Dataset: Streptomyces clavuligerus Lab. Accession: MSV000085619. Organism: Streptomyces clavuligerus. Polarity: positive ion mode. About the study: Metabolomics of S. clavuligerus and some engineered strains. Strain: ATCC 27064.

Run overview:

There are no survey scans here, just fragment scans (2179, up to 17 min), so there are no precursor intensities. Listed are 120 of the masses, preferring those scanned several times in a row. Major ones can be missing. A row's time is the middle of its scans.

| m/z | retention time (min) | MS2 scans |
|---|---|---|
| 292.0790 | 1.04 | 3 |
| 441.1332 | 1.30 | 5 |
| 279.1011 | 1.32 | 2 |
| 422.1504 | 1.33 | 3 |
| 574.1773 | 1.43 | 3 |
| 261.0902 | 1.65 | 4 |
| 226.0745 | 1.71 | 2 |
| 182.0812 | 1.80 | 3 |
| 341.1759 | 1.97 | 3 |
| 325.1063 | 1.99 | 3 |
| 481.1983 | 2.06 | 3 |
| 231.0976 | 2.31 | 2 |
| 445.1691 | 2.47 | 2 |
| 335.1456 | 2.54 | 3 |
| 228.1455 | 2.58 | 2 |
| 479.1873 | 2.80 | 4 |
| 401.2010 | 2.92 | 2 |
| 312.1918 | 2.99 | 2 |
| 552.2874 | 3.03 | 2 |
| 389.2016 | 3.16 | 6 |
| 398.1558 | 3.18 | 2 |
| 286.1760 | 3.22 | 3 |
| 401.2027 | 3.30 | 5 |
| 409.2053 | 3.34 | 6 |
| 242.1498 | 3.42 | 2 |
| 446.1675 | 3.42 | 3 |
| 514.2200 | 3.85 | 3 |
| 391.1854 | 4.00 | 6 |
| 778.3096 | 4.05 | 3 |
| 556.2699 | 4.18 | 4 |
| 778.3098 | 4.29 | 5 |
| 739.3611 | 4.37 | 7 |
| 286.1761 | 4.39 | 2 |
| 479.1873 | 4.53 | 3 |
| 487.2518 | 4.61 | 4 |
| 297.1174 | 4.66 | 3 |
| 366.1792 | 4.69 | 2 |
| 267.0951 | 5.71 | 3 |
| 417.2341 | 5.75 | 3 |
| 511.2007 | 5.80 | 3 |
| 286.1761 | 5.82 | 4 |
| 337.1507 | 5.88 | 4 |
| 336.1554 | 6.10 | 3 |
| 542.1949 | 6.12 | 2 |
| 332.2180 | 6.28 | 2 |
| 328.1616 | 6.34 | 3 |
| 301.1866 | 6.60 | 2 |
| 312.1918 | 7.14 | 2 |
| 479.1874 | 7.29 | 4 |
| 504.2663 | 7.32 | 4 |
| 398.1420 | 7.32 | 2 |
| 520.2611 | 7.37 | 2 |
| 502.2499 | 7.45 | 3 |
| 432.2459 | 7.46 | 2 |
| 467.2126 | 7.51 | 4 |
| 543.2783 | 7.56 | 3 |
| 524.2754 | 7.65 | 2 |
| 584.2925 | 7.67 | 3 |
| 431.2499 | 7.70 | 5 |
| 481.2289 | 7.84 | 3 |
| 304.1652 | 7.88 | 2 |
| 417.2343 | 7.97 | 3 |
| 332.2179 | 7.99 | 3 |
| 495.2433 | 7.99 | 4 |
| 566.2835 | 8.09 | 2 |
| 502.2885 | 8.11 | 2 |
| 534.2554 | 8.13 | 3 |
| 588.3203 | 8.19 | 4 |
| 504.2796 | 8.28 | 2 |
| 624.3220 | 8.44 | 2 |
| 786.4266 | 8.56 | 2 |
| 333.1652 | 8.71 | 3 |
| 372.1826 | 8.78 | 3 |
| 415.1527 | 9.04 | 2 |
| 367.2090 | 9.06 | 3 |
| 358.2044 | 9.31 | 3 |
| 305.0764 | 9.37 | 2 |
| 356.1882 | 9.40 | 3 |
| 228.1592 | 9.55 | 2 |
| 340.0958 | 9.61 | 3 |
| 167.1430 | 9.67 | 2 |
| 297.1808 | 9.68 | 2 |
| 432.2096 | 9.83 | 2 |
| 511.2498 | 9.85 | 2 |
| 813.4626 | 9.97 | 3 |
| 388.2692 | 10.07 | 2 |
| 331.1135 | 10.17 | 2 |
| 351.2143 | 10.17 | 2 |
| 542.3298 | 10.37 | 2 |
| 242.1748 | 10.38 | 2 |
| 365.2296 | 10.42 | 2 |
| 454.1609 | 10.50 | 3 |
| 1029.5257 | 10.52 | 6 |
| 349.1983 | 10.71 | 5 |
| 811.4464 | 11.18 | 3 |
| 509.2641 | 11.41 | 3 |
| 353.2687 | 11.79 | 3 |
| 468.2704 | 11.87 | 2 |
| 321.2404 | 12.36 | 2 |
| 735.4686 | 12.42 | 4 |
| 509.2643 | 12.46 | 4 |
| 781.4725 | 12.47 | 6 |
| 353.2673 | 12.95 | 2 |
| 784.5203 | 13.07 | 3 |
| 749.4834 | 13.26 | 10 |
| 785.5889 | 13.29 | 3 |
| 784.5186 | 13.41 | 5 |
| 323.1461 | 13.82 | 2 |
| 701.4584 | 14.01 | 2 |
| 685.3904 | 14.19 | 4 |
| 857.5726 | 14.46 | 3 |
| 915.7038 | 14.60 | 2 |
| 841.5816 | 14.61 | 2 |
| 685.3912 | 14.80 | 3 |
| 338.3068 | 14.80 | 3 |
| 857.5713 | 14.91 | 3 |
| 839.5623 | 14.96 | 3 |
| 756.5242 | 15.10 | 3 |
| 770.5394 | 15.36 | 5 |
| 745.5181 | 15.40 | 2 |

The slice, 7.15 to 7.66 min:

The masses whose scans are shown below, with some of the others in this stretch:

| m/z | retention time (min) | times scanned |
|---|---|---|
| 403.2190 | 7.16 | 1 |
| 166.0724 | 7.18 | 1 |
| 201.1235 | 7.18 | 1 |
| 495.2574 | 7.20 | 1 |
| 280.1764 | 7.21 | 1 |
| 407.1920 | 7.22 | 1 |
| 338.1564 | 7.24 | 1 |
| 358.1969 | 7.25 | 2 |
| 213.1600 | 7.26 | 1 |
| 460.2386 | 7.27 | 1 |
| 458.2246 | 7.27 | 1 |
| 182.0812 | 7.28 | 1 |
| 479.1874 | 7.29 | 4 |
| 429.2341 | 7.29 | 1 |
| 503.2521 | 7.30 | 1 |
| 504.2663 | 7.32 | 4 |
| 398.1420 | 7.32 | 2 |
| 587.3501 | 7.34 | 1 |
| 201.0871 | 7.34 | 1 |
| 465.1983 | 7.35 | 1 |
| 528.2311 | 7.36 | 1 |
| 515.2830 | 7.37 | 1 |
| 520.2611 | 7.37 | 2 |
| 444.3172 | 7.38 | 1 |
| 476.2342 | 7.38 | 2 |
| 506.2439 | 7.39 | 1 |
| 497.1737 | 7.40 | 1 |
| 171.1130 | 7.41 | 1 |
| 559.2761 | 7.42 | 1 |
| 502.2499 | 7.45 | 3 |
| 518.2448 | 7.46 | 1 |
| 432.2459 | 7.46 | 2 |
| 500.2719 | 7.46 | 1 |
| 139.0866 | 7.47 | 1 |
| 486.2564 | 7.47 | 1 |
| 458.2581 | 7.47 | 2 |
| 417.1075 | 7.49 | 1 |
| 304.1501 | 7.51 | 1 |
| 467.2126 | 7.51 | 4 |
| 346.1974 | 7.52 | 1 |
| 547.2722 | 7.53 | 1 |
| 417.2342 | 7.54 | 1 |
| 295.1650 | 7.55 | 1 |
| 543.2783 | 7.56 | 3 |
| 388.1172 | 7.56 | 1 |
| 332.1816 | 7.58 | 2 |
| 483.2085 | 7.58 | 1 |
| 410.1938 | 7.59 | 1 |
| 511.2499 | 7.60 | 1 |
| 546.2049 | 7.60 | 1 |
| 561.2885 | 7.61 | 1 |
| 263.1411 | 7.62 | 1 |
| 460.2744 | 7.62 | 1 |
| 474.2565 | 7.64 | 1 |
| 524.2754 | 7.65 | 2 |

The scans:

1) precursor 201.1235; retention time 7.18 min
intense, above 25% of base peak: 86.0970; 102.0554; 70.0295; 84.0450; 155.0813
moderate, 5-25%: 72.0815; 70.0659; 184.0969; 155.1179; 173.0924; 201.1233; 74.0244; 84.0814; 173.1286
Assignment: The ion is C9H17N2O3+. Confidence 0.97.
Annotated peaks:
201.1233: precursor
184.0969: C9H14NO3+
173.1286: C8H17N2O2+
173.0924: C7H13N2O3+
155.1179: C8H15N2O+
155.0813: C7H11N2O2+
102.0554: C4H8NO2+
86.0970: C5H12N+
84.0814: C5H10N+
84.0450: C4H6NO+
74.0244: C2H4NO2+
72.0815: C4H10N+
70.0659: C4H8N+
70.0295: C3H4NO+

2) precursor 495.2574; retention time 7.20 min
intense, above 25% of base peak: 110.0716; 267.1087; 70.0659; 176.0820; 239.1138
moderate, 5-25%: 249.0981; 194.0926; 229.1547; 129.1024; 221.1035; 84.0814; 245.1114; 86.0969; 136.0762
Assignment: Likely formula C22H34N6O7 ([M+H]+, ion C22H35N6O7+). Confidence 0.99. Class: Polypeptides.
Annotated peaks:
267.1087: C11H15N4O4+
245.1114: C8H15N5O4+•
229.1547: C11H21N2O3+
221.1035: C10H13N4O2+
194.0926: C9H12N3O2+
176.0820: C9H10N3O+
136.0762: C8H10NO+
129.1024: C6H13N2O+
110.0716: C5H8N3+
86.0969: C5H12N+
84.0814: C5H10N+
70.0659: C4H8N+

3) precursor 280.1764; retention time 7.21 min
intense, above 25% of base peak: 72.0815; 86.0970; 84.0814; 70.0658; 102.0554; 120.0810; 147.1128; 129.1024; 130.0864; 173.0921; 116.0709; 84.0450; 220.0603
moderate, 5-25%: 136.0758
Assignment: Fragments with one fitting formula: 147.1128 C6H15N2O2+, 130.0864 C6H12NO2+, 129.1024 C6H13N2O+, 116.0709 C5H10NO2+, 102.0554 C4H8NO2+, 86.0970 C5H12N+, 84.0814 C5H10N+. Possible markers: 86.0970 (leucine or isoleucine immonium), 84.0814 (lysine or pipecolate immonium). No confident formula. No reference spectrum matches.

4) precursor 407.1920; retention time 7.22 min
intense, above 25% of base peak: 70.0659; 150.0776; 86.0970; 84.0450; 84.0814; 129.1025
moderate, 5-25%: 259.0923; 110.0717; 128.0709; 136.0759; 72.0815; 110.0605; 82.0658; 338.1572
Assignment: Likely formula C19H26N4O6 ([M+H]+, ion C19H27N4O6+). Confidence 0.91.
Structure candidates for C19H26N4O6 [M+H]+, most likely first:
Gln-Pro-Tyr, NC(=O)CCC(N)C(=O)N1CCCC1C(=O)NC(Cc1ccc(O)cc1)C(=O)O, p=0.19
none of these, p=0.81
Annotated peaks:
259.0923: C10H15N2O6+
136.0759: C8H10NO+
129.1025: C6H13N2O+
128.0709: C6H10NO2+
110.0717: C5H8N3+
110.0605: C6H8NO+
86.0970: C5H12N+
84.0814: C5H10N+
84.0450: C4H6NO+
82.0658: C5H8N+
72.0815: C4H10N+
70.0659: C4H8N+

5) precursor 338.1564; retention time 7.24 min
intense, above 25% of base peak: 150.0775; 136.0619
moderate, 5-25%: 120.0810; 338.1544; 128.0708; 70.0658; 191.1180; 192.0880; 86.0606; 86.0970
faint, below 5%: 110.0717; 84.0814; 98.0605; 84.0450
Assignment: Likely formula C13H19N7O4 ([M+H]+, ion C13H20N7O4+). Confidence 0.78. Class: Purine nucleosides.
Annotated peaks:
338.1544: precursor
192.0880: C8H10N5O+
150.0775: C6H8N5+
136.0619: C5H6N5+
128.0708: C6H10NO2+
120.0810: C8H10N+
86.0970: C5H12N+
86.0606: C4H8NO+
70.0658: C4H8N+

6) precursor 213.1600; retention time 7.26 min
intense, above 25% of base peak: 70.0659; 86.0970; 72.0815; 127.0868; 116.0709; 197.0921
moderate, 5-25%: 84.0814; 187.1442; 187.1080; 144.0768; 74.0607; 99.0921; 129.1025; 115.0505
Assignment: The ion is C11H21N2O2+. Confidence 0.91.
Annotated peaks:
187.1442: C9H19N2O2+
129.1025: C6H13N2O+
127.0868: C6H11N2O+
116.0709: C5H10NO2+
115.0505: C4H7N2O2+
99.0921: C5H11N2+
86.0970: C5H12N+
84.0814: C5H10N+
74.0607: C3H8NO+
72.0815: C4H10N+
70.0659: C4H8N+

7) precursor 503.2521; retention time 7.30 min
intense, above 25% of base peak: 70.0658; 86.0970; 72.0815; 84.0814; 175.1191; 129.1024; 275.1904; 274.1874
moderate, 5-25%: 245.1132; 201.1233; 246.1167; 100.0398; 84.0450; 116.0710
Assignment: Fragments with one fitting formula: 129.1024 C6H13N2O+, 116.0710 C5H10NO2+, 100.0398 C4H6NO2+, 86.0970 C5H12N+, 84.0814 C5H10N+, 84.0450 C4H6NO+. Possible markers: 86.0970 (leucine or isoleucine immonium), 84.0814 (lysine or pipecolate immonium), 84.0450 (glutamate or glutamine fragment). No confident formula. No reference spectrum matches.

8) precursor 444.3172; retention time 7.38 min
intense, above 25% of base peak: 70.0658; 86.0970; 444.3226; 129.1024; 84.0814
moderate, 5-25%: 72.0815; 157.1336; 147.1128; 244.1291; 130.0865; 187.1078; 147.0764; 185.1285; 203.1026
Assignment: Likely formula C21H41N5O5 ([M+H]+, ion C21H42N5O5+). Confidence 0.96. Class: Polypeptides.
Annotated peaks:
444.3226: precursor
244.1291: C10H18N3O4+
203.1026: C8H15N2O4+
187.1078: C8H15N2O3+
185.1285: C9H17N2O2+
157.1336: C8H17N2O+
147.1128: C6H15N2O2+
147.0764: C5H11N2O3+
130.0865: C6H12NO2+
129.1024: C6H13N2O+
86.0970: C5H12N+
84.0814: C5H10N+
72.0815: C4H10N+
70.0658: C4H8N+

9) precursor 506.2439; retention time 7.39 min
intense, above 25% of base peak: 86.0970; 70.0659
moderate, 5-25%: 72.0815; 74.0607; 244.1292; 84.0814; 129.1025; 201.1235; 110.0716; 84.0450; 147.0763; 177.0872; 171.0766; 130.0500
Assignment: Fragments with one fitting formula: 171.0766 C7H11N2O3+, 147.0763 C5H11N2O3+, 130.0500 C5H8NO3+, 129.1025 C6H13N2O+, 110.0716 C5H8N3+, 86.0970 C5H12N+, 84.0814 C5H10N+, 84.0450 C4H6NO+. Possible markers: 86.0970 (leucine or isoleucine immonium). No confident formula. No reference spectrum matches.

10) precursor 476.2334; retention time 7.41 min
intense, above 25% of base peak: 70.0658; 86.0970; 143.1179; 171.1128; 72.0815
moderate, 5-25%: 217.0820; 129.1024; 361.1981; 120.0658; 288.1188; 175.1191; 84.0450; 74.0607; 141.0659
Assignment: Fragments with one fitting formula: 171.1128 C8H15N2O2+, 143.1179 C7H15N2O+, 141.0659 C6H9N2O2+, 129.1024 C6H13N2O+, 120.0658 C4H10NO3+, 86.0970 C5H12N+, 84.0450 C4H6NO+. Possible markers: 86.0970 (leucine or isoleucine immonium), 84.0450 (glutamate or glutamine fragment). No confident formula. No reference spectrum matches.

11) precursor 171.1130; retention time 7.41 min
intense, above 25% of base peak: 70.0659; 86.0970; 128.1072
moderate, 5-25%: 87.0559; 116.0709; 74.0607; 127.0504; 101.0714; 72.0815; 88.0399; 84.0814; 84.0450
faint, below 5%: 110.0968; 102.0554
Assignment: The ion is C8H15N2O2+. Confidence 0.99.
Annotated peaks:
128.1072: C7H14NO+
127.0504: C5H7N2O2+
116.0709: C5H10NO2+
110.0968: C7H12N+
101.0714: C4H9N2O+
88.0399: C3H6NO2+
87.0559: C3H7N2O+
86.0970: C5H12N+
84.0814: C5H10N+
84.0450: C4H6NO+
74.0607: C3H8NO+
72.0815: C4H10N+
70.0659: C4H8N+

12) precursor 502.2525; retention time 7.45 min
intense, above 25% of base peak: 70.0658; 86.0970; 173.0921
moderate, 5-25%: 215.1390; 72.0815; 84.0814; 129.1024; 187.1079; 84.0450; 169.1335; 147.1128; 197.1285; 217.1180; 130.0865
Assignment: Best ion formula, uncertain: C21H36N5O9+. This scan alone may not settle the call. Confidence 0.75.
Annotated peaks:
217.1180: C9H17N2O4+
215.1390: C10H19N2O3+
197.1285: C10H17N2O2+
187.1079: C8H15N2O3+
173.0921: C7H13N2O3+
169.1335: C9H17N2O+
147.1128: C6H15N2O2+
130.0865: C6H12NO2+
129.1024: C6H13N2O+
86.0970: C5H12N+
84.0814: C5H10N+
84.0450: C4H6NO+
72.0815: C4H10N+
70.0658: C4H8N+

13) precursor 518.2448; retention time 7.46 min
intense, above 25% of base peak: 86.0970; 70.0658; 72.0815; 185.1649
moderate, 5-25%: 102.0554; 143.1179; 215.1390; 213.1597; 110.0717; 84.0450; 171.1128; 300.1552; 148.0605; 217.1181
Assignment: Best ion formula, uncertain: C21H36N5O10+. Confidence 0.75.
Annotated peaks:
300.1552: C13H22N3O5+
217.1181: C9H17N2O4+
215.1390: C10H19N2O3+
213.1597: C11H21N2O2+
185.1649: C10H21N2O+
171.1128: C8H15N2O2+
148.0605: C5H10NO4+
143.1179: C7H15N2O+
110.0717: C5H8N3+
102.0554: C4H8NO2+
86.0970: C5H12N+
84.0450: C4H6NO+
72.0815: C4H10N+
70.0658: C4H8N+

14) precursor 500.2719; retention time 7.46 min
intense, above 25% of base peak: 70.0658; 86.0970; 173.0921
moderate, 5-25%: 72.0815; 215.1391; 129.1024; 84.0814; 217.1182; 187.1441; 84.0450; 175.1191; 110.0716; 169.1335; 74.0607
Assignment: Best ion formula, uncertain: C22H38N5O8+. Confidence 0.54.
Annotated peaks:
217.1182: C9H17N2O4+
215.1391: C10H19N2O3+
187.1441: C9H19N2O2+
175.1191: C6H15N4O2+
173.0921: C7H13N2O3+
169.1335: C9H17N2O+
129.1024: C6H13N2O+
110.0716: C5H8N3+
86.0970: C5H12N+
84.0814: C5H10N+
84.0450: C4H6NO+
74.0607: C3H8NO+
72.0815: C4H10N+
70.0658: C4H8N+

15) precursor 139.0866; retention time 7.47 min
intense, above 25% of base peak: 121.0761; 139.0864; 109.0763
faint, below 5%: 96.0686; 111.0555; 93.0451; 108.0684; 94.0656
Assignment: Likely formula C7H10N2O ([M+H]+, ion C7H11N2O+). Confidence 0.93.
Structure candidates for C7H10N2O [M+H]+, most likely first:
2-(3-methylpyrazin-2-yl)ethanol, Cc1nccnc1CCO, p=0.30
2-(6-methylpyrazin-2-yl)ethanol, Cc1cncc(CCO)n1, p=0.21
2-(5-methylpyrazin-2-yl)ethanol, Cc1cnc(CCO)cn1, p=0.05
3-(2-methyl-1H-imidazol-5-yl)prop-2-en-1-ol, Cc1ncc(C=CCO)[nH]1, p=0.03
none of these, p=0.41
Annotated peaks:
139.0864: precursor
121.0761: C7H9N2+
109.0763: C6H9N2+

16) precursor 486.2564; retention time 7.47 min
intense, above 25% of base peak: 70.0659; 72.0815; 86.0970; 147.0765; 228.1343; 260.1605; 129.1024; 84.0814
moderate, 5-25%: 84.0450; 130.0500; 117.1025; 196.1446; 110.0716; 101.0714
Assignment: Likely formula C21H35N5O8 ([M+H]+, ion C21H36N5O8+). Confidence 0.72.
Annotated peaks:
260.1605: C11H22N3O4+
228.1343: C10H18N3O3+
196.1446: C10H18N3O+
147.0765: C5H11N2O3+
130.0500: C5H8NO3+
129.1024: C6H13N2O+
117.1025: C5H13N2O+
110.0716: C5H8N3+
101.0714: C4H9N2O+
86.0970: C5H12N+
84.0814: C5H10N+
84.0450: C4H6NO+
72.0815: C4H10N+
70.0659: C4H8N+

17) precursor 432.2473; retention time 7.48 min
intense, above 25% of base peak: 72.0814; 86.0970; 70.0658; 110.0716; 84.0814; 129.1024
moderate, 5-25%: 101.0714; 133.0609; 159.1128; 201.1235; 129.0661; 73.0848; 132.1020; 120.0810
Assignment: Fragments with one fitting formula: 159.1128 C7H15N2O2+, 132.1020 C6H14NO2+, 129.1024 C6H13N2O+, 129.0661 C5H9N2O2+, 120.0810 C8H10N+, 110.0716 C5H8N3+, 101.0714 C4H9N2O+, 86.0970 C5H12N+, 84.0814 C5H10N+, 72.0814 C4H10N+. Possible markers: 120.0810 (phenylalanine immonium), 110.0716 (histidine immonium), 86.0970 (leucine or isoleucine immonium). No confident formula. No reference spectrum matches.

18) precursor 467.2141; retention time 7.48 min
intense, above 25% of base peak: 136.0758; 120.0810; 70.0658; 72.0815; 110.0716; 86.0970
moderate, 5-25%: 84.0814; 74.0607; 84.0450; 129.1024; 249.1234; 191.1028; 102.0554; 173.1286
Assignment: Best ion formula, uncertain: C21H31N4O8+. This spectrum alone may not be enough to confirm it. Confidence 0.70.
Structure candidates for C21H30N4O8 [M+H]+, most likely first:
CC(C)C(NC(=O)C(CC(=O)O)NC(=O)C(N)Cc1ccccc1)C(=O)NC(CO)C(=O)O (in silico), p=0.09
CC(C)C(NC(=O)C(Cc1ccccc1)NC(=O)C(N)CC(=O)O)C(=O)NC(CO)C(=O)O (in silico), p=0.03
none of these, p=0.88
Annotated peaks:
249.1234: C13H17N2O3+
191.1028: C7H15N2O4+
173.1286: C8H17N2O2+
136.0758: C8H10NO+
129.1024: C6H13N2O+
120.0810: C8H10N+
110.0716: C5H8N3+
102.0554: C4H8NO2+
86.0970: C5H12N+
84.0814: C5H10N+
84.0450: C4H6NO+
74.0607: C3H8NO+
72.0815: C4H10N+
70.0658: C4H8N+

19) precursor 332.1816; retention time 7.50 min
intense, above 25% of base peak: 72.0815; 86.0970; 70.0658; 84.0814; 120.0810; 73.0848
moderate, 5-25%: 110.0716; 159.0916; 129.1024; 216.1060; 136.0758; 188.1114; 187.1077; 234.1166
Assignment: Tentatively Val-Asp-Val, CC(C)C(N)C(=O)NC(CC(=O)O)C(=O)NC(C(=O)O)C(C)C or a related isomer (C14H25N3O6, [M+H]+). This scan alone may not settle the call. Confidence 0.55.
Annotated peaks:
187.1077: C8H15N2O3+
159.0916: C10H11N2+
136.0758: C8H10NO+
129.1024: C6H13N2O+
120.0810: C8H10N+
110.0716: C5H8N3+
86.0970: C5H12N+
84.0814: C5H10N+
72.0815: C4H10N+
70.0658: C4H8N+

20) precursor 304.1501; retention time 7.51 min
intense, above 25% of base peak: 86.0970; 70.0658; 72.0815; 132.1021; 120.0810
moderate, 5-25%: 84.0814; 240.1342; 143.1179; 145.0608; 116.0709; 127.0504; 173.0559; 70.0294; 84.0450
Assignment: Likely formula C12H21N3O6 ([M+H]+, ion C12H22N3O6+). Confidence 0.97.
Annotated peaks:
240.1342: C11H18N3O3+
173.0559: C6H9N2O4+
145.0608: C5H9N2O3+
143.1179: C7H15N2O+
132.1021: C6H14NO2+
127.0504: C5H7N2O2+
120.0810: C8H10N+
116.0709: C5H10NO2+
86.0970: C5H12N+
84.0814: C5H10N+
84.0450: C4H6NO+
72.0815: C4H10N+
70.0658: C4H8N+
70.0294: C3H4NO+

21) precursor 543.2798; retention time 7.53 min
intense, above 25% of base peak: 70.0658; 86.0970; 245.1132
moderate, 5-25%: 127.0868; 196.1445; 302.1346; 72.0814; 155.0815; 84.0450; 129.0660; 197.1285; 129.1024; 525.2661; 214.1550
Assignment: Fragments with one fitting formula: 155.0815 C7H11N2O2+, 129.1024 C6H13N2O+, 129.0660 C5H9N2O2+, 127.0868 C6H11N2O+, 86.0970 C5H12N+, 84.0450 C4H6NO+, 72.0814 C4H10N+. Possible markers: 86.0970 (leucine or isoleucine immonium), 84.0450 (glutamate or glutamine fragment). No confident formula. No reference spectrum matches.

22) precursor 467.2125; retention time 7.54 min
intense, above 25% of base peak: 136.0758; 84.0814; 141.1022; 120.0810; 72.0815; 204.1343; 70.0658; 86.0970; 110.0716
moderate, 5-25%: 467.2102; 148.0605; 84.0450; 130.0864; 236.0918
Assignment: Fragments with one fitting formula: 141.1022 C7H13N2O+, 136.0758 C8H10NO+, 130.0864 C6H12NO2+, 120.0810 C8H10N+, 110.0716 C5H8N3+, 86.0970 C5H12N+, 84.0814 C5H10N+, 84.0450 C4H6NO+, 72.0815 C4H10N+. Possible markers: 136.0758 (tyrosine immonium), 120.0810 (phenylalanine immonium), 110.0716 (histidine immonium). Formula candidates: C21H31N4O8+ 0.10. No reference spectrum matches.

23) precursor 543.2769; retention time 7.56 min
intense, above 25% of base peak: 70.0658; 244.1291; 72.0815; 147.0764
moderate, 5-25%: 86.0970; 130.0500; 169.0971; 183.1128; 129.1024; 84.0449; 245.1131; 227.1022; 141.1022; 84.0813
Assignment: Likely formula C23H38N6O9 ([M+H]+, ion C23H39N6O9+). Confidence 0.92. Class: Polypeptides.
Structure candidates for C23H38N6O9 [M+H]+, most likely first:
CC(C)CC(NC(=O)C(C)NC(=O)C(N)CC(N)=O)C(=O)N1CCCC1C(=O)NC(CCC(=O)O)C(=O)O, p=0.11
none of these, p=0.89
Annotated peaks:
245.1131: C10H17N2O5+
244.1291: C10H18N3O4+
227.1022: C10H15N2O4+
183.1128: C9H15N2O2+
169.0971: C8H13N2O2+
147.0764: C5H11N2O3+
141.1022: C7H13N2O+
130.0500: C5H8NO3+
129.1024: C6H13N2O+
86.0970: C5H12N+
84.0813: C5H10N+
84.0449: C4H6NO+
72.0815: C4H10N+
70.0658: C4H8N+

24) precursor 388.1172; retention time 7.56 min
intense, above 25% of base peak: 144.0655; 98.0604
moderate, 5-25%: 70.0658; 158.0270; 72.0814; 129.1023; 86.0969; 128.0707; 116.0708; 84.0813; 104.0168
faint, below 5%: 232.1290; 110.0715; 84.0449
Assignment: Likely formula C15H21N3O7S ([M+H]+, ion C15H22N3O7S+). Confidence 0.98.
Annotated peaks:
232.1290: C9H18N3O4+
158.0270: C6H8NO2S+
144.0655: C6H10NO3+
129.1023: C6H13N2O+
128.0707: C6H10NO2+
116.0708: C5H10NO2+
110.0715: C5H8N3+
104.0168: C3H6NOS+
98.0604: C5H8NO+
86.0969: C5H12N+
84.0813: C5H10N+
84.0449: C4H6NO+
72.0814: C4H10N+
70.0658: C4H8N+

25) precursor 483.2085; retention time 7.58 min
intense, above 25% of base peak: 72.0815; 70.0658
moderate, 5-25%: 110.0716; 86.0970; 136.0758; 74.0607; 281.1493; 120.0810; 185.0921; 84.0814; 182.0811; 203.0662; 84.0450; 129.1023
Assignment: Fragments with one fitting formula: 136.0758 C8H10NO+, 129.1023 C6H13N2O+, 120.0810 C8H10N+, 110.0716 C5H8N3+, 86.0970 C5H12N+, 84.0814 C5H10N+, 84.0450 C4H6NO+, 74.0607 C3H8NO+. Possible markers: 136.0758 (tyrosine immonium), 110.0716 (histidine immonium), 86.0970 (leucine or isoleucine immonium). No confident formula. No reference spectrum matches.

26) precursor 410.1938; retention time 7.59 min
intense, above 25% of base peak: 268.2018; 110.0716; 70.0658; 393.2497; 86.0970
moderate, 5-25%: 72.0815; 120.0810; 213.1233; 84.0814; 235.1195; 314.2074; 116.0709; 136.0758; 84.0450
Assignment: Fragments with one fitting formula: 136.0758 C8H10NO+, 120.0810 C8H10N+, 116.0709 C5H10NO2+, 110.0716 C5H8N3+, 86.0970 C5H12N+, 84.0814 C5H10N+, 84.0450 C4H6NO+. Possible markers: 120.0810 (phenylalanine immonium), 110.0716 (histidine immonium), 86.0970 (leucine or isoleucine immonium). No confident formula. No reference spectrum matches.

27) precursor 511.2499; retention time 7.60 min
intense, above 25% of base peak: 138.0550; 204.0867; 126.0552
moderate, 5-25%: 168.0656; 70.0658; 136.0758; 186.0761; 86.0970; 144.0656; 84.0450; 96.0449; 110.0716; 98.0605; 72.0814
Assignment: Fragments with one fitting formula: 168.0656 C8H10NO3+, 144.0656 C6H10NO3+, 138.0550 C7H8NO2+, 136.0758 C8H10NO+, 126.0552 C6H8NO2+, 110.0716 C5H8N3+, 98.0605 C5H8NO+, 96.0449 C5H6NO+, 86.0970 C5H12N+, 84.0450 C4H6NO+, 72.0814 C4H10N+. Possible markers: 136.0758 (tyrosine immonium), 86.0970 (leucine or isoleucine immonium). No confident formula. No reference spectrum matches.

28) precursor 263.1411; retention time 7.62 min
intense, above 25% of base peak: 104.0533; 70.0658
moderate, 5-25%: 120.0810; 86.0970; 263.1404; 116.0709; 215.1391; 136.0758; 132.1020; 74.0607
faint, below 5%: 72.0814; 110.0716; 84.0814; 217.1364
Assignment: Best ion formula, uncertain: C11H21N2O5+. The selected precursor is its M+2 isotope peak.

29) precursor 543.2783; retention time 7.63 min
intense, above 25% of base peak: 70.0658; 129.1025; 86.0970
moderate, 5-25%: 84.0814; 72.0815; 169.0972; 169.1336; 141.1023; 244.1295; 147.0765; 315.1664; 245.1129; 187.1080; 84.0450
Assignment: Likely formula C23H38N6O9 ([M+H]+, ion C23H39N6O9+). This scan alone may not settle the call. Confidence 0.79.
Annotated peaks:
245.1129: C10H17N2O5+
244.1295: C10H18N3O4+
187.1080: C8H15N2O3+
169.1336: C9H17N2O+
169.0972: C8H13N2O2+
147.0765: C5H11N2O3+
141.1023: C7H13N2O+
129.1025: C6H13N2O+
86.0970: C5H12N+
84.0814: C5H10N+
84.0450: C4H6NO+
72.0815: C4H10N+
70.0658: C4H8N+

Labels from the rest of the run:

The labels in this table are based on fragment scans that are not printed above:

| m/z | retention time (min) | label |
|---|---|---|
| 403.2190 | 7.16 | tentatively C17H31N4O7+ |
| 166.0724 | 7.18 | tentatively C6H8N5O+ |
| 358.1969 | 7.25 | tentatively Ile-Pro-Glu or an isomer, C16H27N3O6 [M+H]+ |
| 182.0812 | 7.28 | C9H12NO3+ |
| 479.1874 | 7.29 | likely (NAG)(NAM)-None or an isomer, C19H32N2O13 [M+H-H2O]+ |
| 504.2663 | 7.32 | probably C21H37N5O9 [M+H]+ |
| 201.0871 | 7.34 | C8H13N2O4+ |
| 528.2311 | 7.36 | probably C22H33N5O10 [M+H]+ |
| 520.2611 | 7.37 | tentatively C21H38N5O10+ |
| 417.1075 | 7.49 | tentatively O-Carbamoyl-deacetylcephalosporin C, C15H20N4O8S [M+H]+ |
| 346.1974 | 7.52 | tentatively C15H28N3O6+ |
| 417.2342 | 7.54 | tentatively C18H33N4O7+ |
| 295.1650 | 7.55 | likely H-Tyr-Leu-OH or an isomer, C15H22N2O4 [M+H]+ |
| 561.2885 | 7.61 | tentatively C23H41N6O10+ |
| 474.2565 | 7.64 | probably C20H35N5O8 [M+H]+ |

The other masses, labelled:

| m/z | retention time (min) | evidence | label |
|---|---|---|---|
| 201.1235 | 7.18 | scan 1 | C9H17N2O3+ |
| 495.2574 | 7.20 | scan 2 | probably C22H34N6O7 [M+H]+ |
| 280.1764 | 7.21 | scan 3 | unlabelled |
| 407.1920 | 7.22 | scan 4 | probably C19H26N4O6 [M+H]+ |
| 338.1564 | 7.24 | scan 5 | probably C13H19N7O4 [M+H]+ |
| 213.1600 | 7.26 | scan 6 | C11H21N2O2+ |
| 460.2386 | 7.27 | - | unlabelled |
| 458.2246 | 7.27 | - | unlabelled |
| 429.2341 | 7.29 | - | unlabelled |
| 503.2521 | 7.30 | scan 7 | unlabelled |
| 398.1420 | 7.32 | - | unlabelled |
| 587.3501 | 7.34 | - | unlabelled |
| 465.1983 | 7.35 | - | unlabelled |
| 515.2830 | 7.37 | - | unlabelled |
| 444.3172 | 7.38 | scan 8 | probably C21H41N5O5 [M+H]+ |
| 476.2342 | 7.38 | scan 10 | unlabelled |
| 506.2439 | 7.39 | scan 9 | unlabelled |
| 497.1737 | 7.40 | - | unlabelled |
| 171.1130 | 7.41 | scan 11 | C8H15N2O2+ |
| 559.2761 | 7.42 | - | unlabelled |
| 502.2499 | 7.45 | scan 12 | tentatively C21H36N5O9+ |
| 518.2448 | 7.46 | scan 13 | tentatively C21H36N5O10+ |
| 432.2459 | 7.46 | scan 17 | unlabelled |
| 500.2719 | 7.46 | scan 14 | tentatively C22H38N5O8+ |
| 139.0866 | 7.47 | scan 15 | probably C7H10N2O [M+H]+ |
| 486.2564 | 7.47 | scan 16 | probably C21H35N5O8 [M+H]+ |
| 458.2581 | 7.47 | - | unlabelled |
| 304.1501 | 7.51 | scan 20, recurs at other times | probably C12H21N3O6 [M+H]+ (perhaps background, or a peak's tail) |
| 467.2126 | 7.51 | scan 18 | tentatively C21H31N4O8+ |
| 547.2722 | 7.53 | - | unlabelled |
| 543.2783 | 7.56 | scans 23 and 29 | probably C23H38N6O9 [M+H]+ |
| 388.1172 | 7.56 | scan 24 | probably C15H21N3O7S [M+H]+ |
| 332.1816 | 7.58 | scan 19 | tentatively Val-Asp-Val or an isomer, C14H25N3O6 [M+H]+ |
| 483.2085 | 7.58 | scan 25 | unlabelled |
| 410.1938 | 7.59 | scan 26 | unlabelled |
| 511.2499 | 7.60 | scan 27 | unlabelled |
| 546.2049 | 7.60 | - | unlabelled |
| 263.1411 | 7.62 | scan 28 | perhaps an isotope peak of C11H21N2O5+ |
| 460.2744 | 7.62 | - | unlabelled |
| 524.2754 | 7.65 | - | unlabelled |